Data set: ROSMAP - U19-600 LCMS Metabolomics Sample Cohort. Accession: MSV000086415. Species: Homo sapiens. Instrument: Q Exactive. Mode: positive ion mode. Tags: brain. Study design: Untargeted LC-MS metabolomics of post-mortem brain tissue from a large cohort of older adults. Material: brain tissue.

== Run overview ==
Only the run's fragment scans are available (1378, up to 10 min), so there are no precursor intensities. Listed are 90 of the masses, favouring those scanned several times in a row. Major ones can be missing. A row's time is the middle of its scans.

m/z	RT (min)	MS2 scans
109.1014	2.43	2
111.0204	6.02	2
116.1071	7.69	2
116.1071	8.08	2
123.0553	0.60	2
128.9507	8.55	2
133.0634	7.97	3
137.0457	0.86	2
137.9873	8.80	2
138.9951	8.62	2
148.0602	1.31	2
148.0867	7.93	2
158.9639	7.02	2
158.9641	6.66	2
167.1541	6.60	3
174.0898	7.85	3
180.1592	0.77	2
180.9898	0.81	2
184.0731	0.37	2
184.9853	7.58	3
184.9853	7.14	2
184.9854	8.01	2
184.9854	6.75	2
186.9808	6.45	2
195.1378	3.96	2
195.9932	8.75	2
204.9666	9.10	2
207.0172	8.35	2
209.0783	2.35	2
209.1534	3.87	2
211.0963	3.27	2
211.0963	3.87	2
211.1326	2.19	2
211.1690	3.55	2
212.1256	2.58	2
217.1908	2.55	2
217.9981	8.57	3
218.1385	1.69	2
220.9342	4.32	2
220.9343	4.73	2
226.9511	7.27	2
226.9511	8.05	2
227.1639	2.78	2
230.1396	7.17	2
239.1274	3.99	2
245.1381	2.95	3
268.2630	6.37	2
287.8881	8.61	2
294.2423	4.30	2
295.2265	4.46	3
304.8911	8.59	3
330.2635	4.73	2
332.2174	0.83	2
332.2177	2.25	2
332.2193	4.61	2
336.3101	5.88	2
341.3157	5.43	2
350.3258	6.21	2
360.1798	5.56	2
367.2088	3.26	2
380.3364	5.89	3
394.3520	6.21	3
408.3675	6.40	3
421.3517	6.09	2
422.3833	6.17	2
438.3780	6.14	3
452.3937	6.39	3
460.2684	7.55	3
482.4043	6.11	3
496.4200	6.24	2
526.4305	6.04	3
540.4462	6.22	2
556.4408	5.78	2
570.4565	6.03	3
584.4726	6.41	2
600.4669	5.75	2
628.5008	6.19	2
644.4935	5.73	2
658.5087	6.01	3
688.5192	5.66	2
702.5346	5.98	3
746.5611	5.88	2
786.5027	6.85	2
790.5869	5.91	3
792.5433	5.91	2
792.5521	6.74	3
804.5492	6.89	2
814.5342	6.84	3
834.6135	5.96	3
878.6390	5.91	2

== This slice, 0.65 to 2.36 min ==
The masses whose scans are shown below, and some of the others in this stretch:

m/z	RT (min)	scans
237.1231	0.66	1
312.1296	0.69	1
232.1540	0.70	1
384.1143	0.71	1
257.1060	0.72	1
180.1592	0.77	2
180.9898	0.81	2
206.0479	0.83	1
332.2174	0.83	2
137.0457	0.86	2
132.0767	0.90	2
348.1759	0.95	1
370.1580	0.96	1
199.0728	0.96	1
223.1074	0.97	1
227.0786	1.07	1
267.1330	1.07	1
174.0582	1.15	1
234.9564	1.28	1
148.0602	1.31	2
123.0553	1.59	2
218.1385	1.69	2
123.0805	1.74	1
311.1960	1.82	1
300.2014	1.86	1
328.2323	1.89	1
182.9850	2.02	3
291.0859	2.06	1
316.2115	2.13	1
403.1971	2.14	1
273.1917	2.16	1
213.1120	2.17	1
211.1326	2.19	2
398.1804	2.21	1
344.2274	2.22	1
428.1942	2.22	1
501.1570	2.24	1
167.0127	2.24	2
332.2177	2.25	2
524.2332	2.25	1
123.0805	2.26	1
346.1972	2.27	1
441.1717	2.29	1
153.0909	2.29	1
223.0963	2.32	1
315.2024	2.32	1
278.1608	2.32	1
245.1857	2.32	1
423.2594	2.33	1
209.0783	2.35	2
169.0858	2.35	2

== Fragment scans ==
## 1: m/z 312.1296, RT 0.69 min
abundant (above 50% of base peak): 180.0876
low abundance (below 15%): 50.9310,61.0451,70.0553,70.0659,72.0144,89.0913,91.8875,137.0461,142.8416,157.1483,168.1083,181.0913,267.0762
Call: Mass differences fit C5H8O4 to 180.0876. By mass alone: 137.0461 C5H5N4O+. Ranked ion formulas (unconfirmed): C12H18N5O5+, score 0.13.

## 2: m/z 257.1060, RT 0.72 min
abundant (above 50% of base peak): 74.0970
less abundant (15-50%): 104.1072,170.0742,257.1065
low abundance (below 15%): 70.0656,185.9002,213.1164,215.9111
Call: By mass alone: 104.1072 C5H14NO+, 74.0970 C4H12N+, 70.0656 C4H8N+.

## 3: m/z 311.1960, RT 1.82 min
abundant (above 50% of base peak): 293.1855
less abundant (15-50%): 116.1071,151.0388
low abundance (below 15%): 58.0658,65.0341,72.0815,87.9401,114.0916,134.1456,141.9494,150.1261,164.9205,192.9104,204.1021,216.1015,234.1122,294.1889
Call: Tentative composition C16H27N2O4+.
Assigned peaks: 58.0658 C3H8N+; 72.0815 C4H10N+; 114.0916 C6H12NO+ (C10H15NO3 lost); 116.1071 C6H14NO+ (C10H13NO3 lost); 151.0388 C8H7O3+ (C8H20N2O lost); 216.1015 C13H14NO2+; 234.1122 C13H16NO3+; 293.1855 C16H25N2O3+ (H2O lost)

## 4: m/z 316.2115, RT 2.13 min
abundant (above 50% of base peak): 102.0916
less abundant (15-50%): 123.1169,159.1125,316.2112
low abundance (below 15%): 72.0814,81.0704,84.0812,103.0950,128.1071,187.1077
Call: Tentative composition C16H30NO5+. This scan alone may not settle the call.
Assigned peaks: 72.0814 C4H10N+; 81.0704 C6H9+; 84.0812 C5H10N+; 102.0916 C5H12NO+; 123.1169 C9H15+ (C7H15NO5 lost); 128.1071 C7H14NO+ (C9H16O4 lost); 316.2112 C16H30NO5+ precursor

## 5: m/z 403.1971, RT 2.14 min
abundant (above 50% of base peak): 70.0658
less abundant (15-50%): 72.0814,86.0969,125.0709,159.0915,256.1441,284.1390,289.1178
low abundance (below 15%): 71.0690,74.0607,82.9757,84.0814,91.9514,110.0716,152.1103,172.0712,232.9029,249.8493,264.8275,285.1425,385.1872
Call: [M+H]+ of C20H26N4O5; probably CC(O)C(NC(=O)C(Cc1c[nH]c2ccccc12)NC(=O)C1CCCN1)C(=O)O or a near isomer. Class: Carboxylic acids and derivatives.
Assigned peaks: 70.0658 C4H8N+; 72.0814 C4H10N+; 74.0607 C3H8NO+; 84.0814 C5H10N+; 86.0969 C5H12N+; 110.0716 C5H8N3+; 125.0709 C6H9N2O+; 159.0915 C10H11N2+; 172.0712 C6H10N3O3+; 256.1441 C15H18N3O+ (C5H9NO4 lost); 284.1390 C16H18N3O2+ (C4H9NO3 lost); 289.1178 C15H17N2O4+ (C5H10N2O lost); 385.1872 C20H25N4O4+ (H2O lost)

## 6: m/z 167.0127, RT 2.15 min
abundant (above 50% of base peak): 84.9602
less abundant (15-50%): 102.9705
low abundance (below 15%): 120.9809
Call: Reads as inorganic or metal-containing ion.

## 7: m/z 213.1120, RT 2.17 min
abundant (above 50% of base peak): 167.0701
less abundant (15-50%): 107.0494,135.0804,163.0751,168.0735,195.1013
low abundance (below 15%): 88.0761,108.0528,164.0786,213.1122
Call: [M+H]+ of C11H16O4; best candidate, uncertain: 4-(3-hydroxypropyl)-2,6-dimethoxyphenol, COc1cc(CCCO)cc(OC)c1O. Class: Phenols.
Assigned peaks: 107.0494 C7H7O+ (C4H10O3 lost); 135.0804 C9H11O+ (C2H6O3 lost); 163.0751 C10H11O2+; 167.0701 C9H11O3+ (C2H6O lost); 195.1013 C11H15O3+ (H2O lost); 213.1122 C11H17O4+ precursor
Chance of each structure for C11H16O4 [M+H]+: 69% 4-(3-hydroxypropyl)-2,6-dimethoxyphenol, COc1cc(CCCO)cc(OC)c1O; 31% other

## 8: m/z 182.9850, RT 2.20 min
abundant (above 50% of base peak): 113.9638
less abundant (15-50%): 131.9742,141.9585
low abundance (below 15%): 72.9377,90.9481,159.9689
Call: Reads as inorganic or metal-containing ion.

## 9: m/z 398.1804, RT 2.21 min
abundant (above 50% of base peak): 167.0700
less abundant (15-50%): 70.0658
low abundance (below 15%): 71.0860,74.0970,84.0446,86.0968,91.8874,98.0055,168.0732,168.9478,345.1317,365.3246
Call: Likely formula C19H24O8 ([M+NH4]+, ion C19H28NO8+).
Assigned peaks: 71.0860 C5H11+; 167.0700 C9H11O3+
Chance of each structure for C19H24O8 [M+NH4]+: 7% 1,2-bis(4-hydroxy-3,5-dimethoxyphenyl)propane-1,3-diol, COc1cc(C(O)C(CO)c2cc(OC)c(O)c(OC)c2)cc(OC)c1O; 4% COc1cc(CO)ccc1OC(CO)C(O)c1cc(OC)c(O)c(OC)c1; 89% other

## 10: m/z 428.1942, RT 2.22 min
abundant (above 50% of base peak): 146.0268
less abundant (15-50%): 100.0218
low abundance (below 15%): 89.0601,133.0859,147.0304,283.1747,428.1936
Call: Likely formula C17H33NO9S ([M+H]+, ion C17H34NO9S+).
Assigned peaks: 89.0601 C4H9O2+; 100.0218 C4H6NS+; 133.0859 C6H13O3+; 146.0268 C5H8NO2S+; 283.1747 C12H27O7+ (C5H7NO2S lost); 428.1936 C17H34NO9S+ precursor
Chance of each structure for C17H33NO9S [M+H]+: 22% O=C(O)C1CSC(COCCOCCOCCOCCOCCOCCO)N1 (in silico); 78% other

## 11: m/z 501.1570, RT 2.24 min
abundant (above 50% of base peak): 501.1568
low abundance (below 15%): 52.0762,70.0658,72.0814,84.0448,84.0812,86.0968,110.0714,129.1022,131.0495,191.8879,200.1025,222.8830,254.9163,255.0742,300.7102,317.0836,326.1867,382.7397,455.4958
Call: By mass alone: 129.1022 C6H13N2O+, 110.0714 C5H8N3+, 86.0968 C5H12N+, 84.0812 C5H10N+, 84.0448 C4H6NO+.

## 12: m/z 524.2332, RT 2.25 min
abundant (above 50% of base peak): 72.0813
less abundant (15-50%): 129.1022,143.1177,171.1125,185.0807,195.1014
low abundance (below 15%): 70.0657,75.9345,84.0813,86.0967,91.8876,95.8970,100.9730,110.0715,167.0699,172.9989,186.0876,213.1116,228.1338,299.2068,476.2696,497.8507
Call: Tentative composition C22H38NO13+. This scan alone may not settle the call.
Assigned peaks: 167.0699 C9H11O3+; 185.0807 C9H13O4+; 195.1014 C11H15O3+; 213.1116 C11H17O4+

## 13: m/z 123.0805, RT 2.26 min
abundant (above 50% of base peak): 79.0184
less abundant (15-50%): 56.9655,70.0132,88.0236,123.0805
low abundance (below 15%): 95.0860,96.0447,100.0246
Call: Likely formula C8H10O ([M+H]+, ion C8H11O+).

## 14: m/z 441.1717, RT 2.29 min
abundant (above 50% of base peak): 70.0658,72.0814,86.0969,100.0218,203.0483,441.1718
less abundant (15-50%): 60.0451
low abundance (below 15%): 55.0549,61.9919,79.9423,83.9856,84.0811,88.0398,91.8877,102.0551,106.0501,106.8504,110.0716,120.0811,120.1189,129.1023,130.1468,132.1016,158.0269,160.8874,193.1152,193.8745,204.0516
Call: By mass alone: 132.1016 C6H14NO2+, 129.1023 C6H13N2O+, 120.0811 C8H10N+, 110.0716 C5H8N3+, 106.0501 C3H8NO3+, 102.0551 C4H8NO2+, 88.0398 C3H6NO2+, 86.0969 C5H12N+, 84.0811 C5H10N+.

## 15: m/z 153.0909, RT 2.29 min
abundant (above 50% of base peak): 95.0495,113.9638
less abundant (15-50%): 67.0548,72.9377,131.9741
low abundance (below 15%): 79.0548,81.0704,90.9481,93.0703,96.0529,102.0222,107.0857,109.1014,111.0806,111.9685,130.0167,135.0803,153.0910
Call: Likely formula C9H12O2 ([M+H]+, ion C9H13O2+). Much of the strong signal is not assigned to this ion.

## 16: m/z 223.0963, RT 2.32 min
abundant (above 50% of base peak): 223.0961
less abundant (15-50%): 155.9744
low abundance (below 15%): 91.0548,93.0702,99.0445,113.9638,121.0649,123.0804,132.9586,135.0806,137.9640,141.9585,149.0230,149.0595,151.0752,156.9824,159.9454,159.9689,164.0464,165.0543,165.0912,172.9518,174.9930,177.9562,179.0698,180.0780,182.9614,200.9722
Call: Tentative composition C12H15O4+. This spectrum alone may not be enough to confirm it.

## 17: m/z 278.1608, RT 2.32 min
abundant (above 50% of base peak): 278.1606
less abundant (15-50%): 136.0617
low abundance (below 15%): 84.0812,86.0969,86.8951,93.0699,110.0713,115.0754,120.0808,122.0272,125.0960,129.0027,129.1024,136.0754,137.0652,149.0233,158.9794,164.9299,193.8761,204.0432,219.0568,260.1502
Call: Mass differences fit H2O to 260.1502. Ranked ion formulas (unconfirmed): C13H20N5O2+, score 0.86. The first would be C13H19N5O2 as [M+H]+. Assuming C13H20N5O2+: fragment formulas: 260.1502 C13H18N5O+, 136.0754 C8H10NO+, 136.0617 C5H6N5+, 129.1024 C6H13N2O+, 125.0960 C8H13O+, 120.0808 C8H10N+, 115.0754 C6H11O2+, 110.0713 C5H8N3+, 93.0699 C7H9+, 86.0969 C5H12N+, 84.0812 C5H10N+.

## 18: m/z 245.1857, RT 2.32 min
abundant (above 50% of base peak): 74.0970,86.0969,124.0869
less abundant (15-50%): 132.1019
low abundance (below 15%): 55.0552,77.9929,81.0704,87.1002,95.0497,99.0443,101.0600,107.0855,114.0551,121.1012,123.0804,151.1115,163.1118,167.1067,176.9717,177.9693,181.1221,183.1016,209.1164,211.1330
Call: Tentative composition C12H25N2O3+.
Assigned peaks: 55.0552 C4H7+ (C8H18N2O3 lost); 74.0970 C4H12N+ (C8H13NO3 lost); 81.0704 C6H9+ (C6H16N2O3 lost); 86.0969 C5H12N+ (C7H13NO3 lost); 95.0497 C6H7O+; 99.0443 C5H7O2+ (C7H18N2O lost); 101.0600 C5H9O2+ (C7H16N2O lost); 107.0855 C8H11+; 114.0551 C5H8NO2+ (C7H17NO lost); 121.1012 C9H13+; 123.0804 C8H11O+; 132.1019 C6H14NO2+ (C6H11NO lost); 151.1115 C10H15O+; 163.1118 C11H15O+; 167.1067 C10H15O2+; 181.1221 C11H17O2+

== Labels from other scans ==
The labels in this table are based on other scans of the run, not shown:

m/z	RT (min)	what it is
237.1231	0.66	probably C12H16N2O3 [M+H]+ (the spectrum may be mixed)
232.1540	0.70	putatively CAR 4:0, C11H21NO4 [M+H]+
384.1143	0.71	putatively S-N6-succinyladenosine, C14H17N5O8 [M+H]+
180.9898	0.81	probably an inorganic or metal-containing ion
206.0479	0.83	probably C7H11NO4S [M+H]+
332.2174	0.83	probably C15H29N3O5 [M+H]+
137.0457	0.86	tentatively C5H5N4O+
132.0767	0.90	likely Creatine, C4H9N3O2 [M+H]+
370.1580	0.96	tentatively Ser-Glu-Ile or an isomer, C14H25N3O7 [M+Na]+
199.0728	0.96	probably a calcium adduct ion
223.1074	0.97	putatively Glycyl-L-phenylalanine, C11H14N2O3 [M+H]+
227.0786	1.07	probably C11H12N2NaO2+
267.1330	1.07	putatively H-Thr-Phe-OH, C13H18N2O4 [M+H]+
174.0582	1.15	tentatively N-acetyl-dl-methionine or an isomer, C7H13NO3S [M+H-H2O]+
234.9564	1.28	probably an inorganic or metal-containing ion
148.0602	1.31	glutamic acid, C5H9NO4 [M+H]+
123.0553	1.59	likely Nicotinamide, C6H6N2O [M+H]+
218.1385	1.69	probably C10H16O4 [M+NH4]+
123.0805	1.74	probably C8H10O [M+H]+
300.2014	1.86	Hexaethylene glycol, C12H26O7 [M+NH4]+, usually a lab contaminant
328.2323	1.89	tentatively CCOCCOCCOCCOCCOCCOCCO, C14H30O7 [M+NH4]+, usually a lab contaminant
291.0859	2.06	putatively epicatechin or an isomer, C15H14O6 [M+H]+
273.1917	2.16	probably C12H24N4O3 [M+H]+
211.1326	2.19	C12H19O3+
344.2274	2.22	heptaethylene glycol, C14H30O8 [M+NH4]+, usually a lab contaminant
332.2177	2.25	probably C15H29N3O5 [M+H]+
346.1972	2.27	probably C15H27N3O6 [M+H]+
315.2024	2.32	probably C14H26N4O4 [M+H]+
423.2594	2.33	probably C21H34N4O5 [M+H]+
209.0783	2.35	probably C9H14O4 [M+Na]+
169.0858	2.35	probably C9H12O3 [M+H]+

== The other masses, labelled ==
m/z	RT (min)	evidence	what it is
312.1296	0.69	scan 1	no label
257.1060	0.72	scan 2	no label
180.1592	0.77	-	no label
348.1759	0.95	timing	probably [M+H]+ of the molecule that gives 370.1580 (tentatively Ser-Glu-Ile or an isomer)
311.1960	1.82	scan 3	tentatively C16H27N2O4+
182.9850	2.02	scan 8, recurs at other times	probably an inorganic or metal-containing ion (perhaps background, or a peak's tail)
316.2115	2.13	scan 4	tentatively C16H30NO5+
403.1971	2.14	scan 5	likely CC(O)C(NC(=O)C(Cc1c[nH]c2ccccc12)NC(=O)C1CCCN1)C(=O)O or an isomer, C20H26N4O5 [M+H]+
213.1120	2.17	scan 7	tentatively 4-(3-hydroxypropyl)-2,6-dimethoxyphenol, C11H16O4 [M+H]+
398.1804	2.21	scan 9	probably C19H24O8 [M+NH4]+
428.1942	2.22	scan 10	probably C17H33NO9S [M+H]+
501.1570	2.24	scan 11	no label
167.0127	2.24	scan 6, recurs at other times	probably an inorganic or metal-containing ion (perhaps background, or a peak's tail)
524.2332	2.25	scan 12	tentatively C22H38NO13+
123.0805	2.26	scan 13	probably C8H10O [M+H]+
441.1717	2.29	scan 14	no label
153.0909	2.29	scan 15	probably C9H12O2 [M+H]+ (the spectrum may be mixed)
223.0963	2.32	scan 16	tentatively C12H15O4+
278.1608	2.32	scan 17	no label
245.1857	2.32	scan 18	tentatively C12H25N2O3+

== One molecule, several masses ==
- At 0.96 min, 2 masses probably come from one molecule, tentatively Ser-Glu-Ile or an isomer (C14H25N3O7): 370.1580 [M+Na]+ and 348.1759 [M+H]+.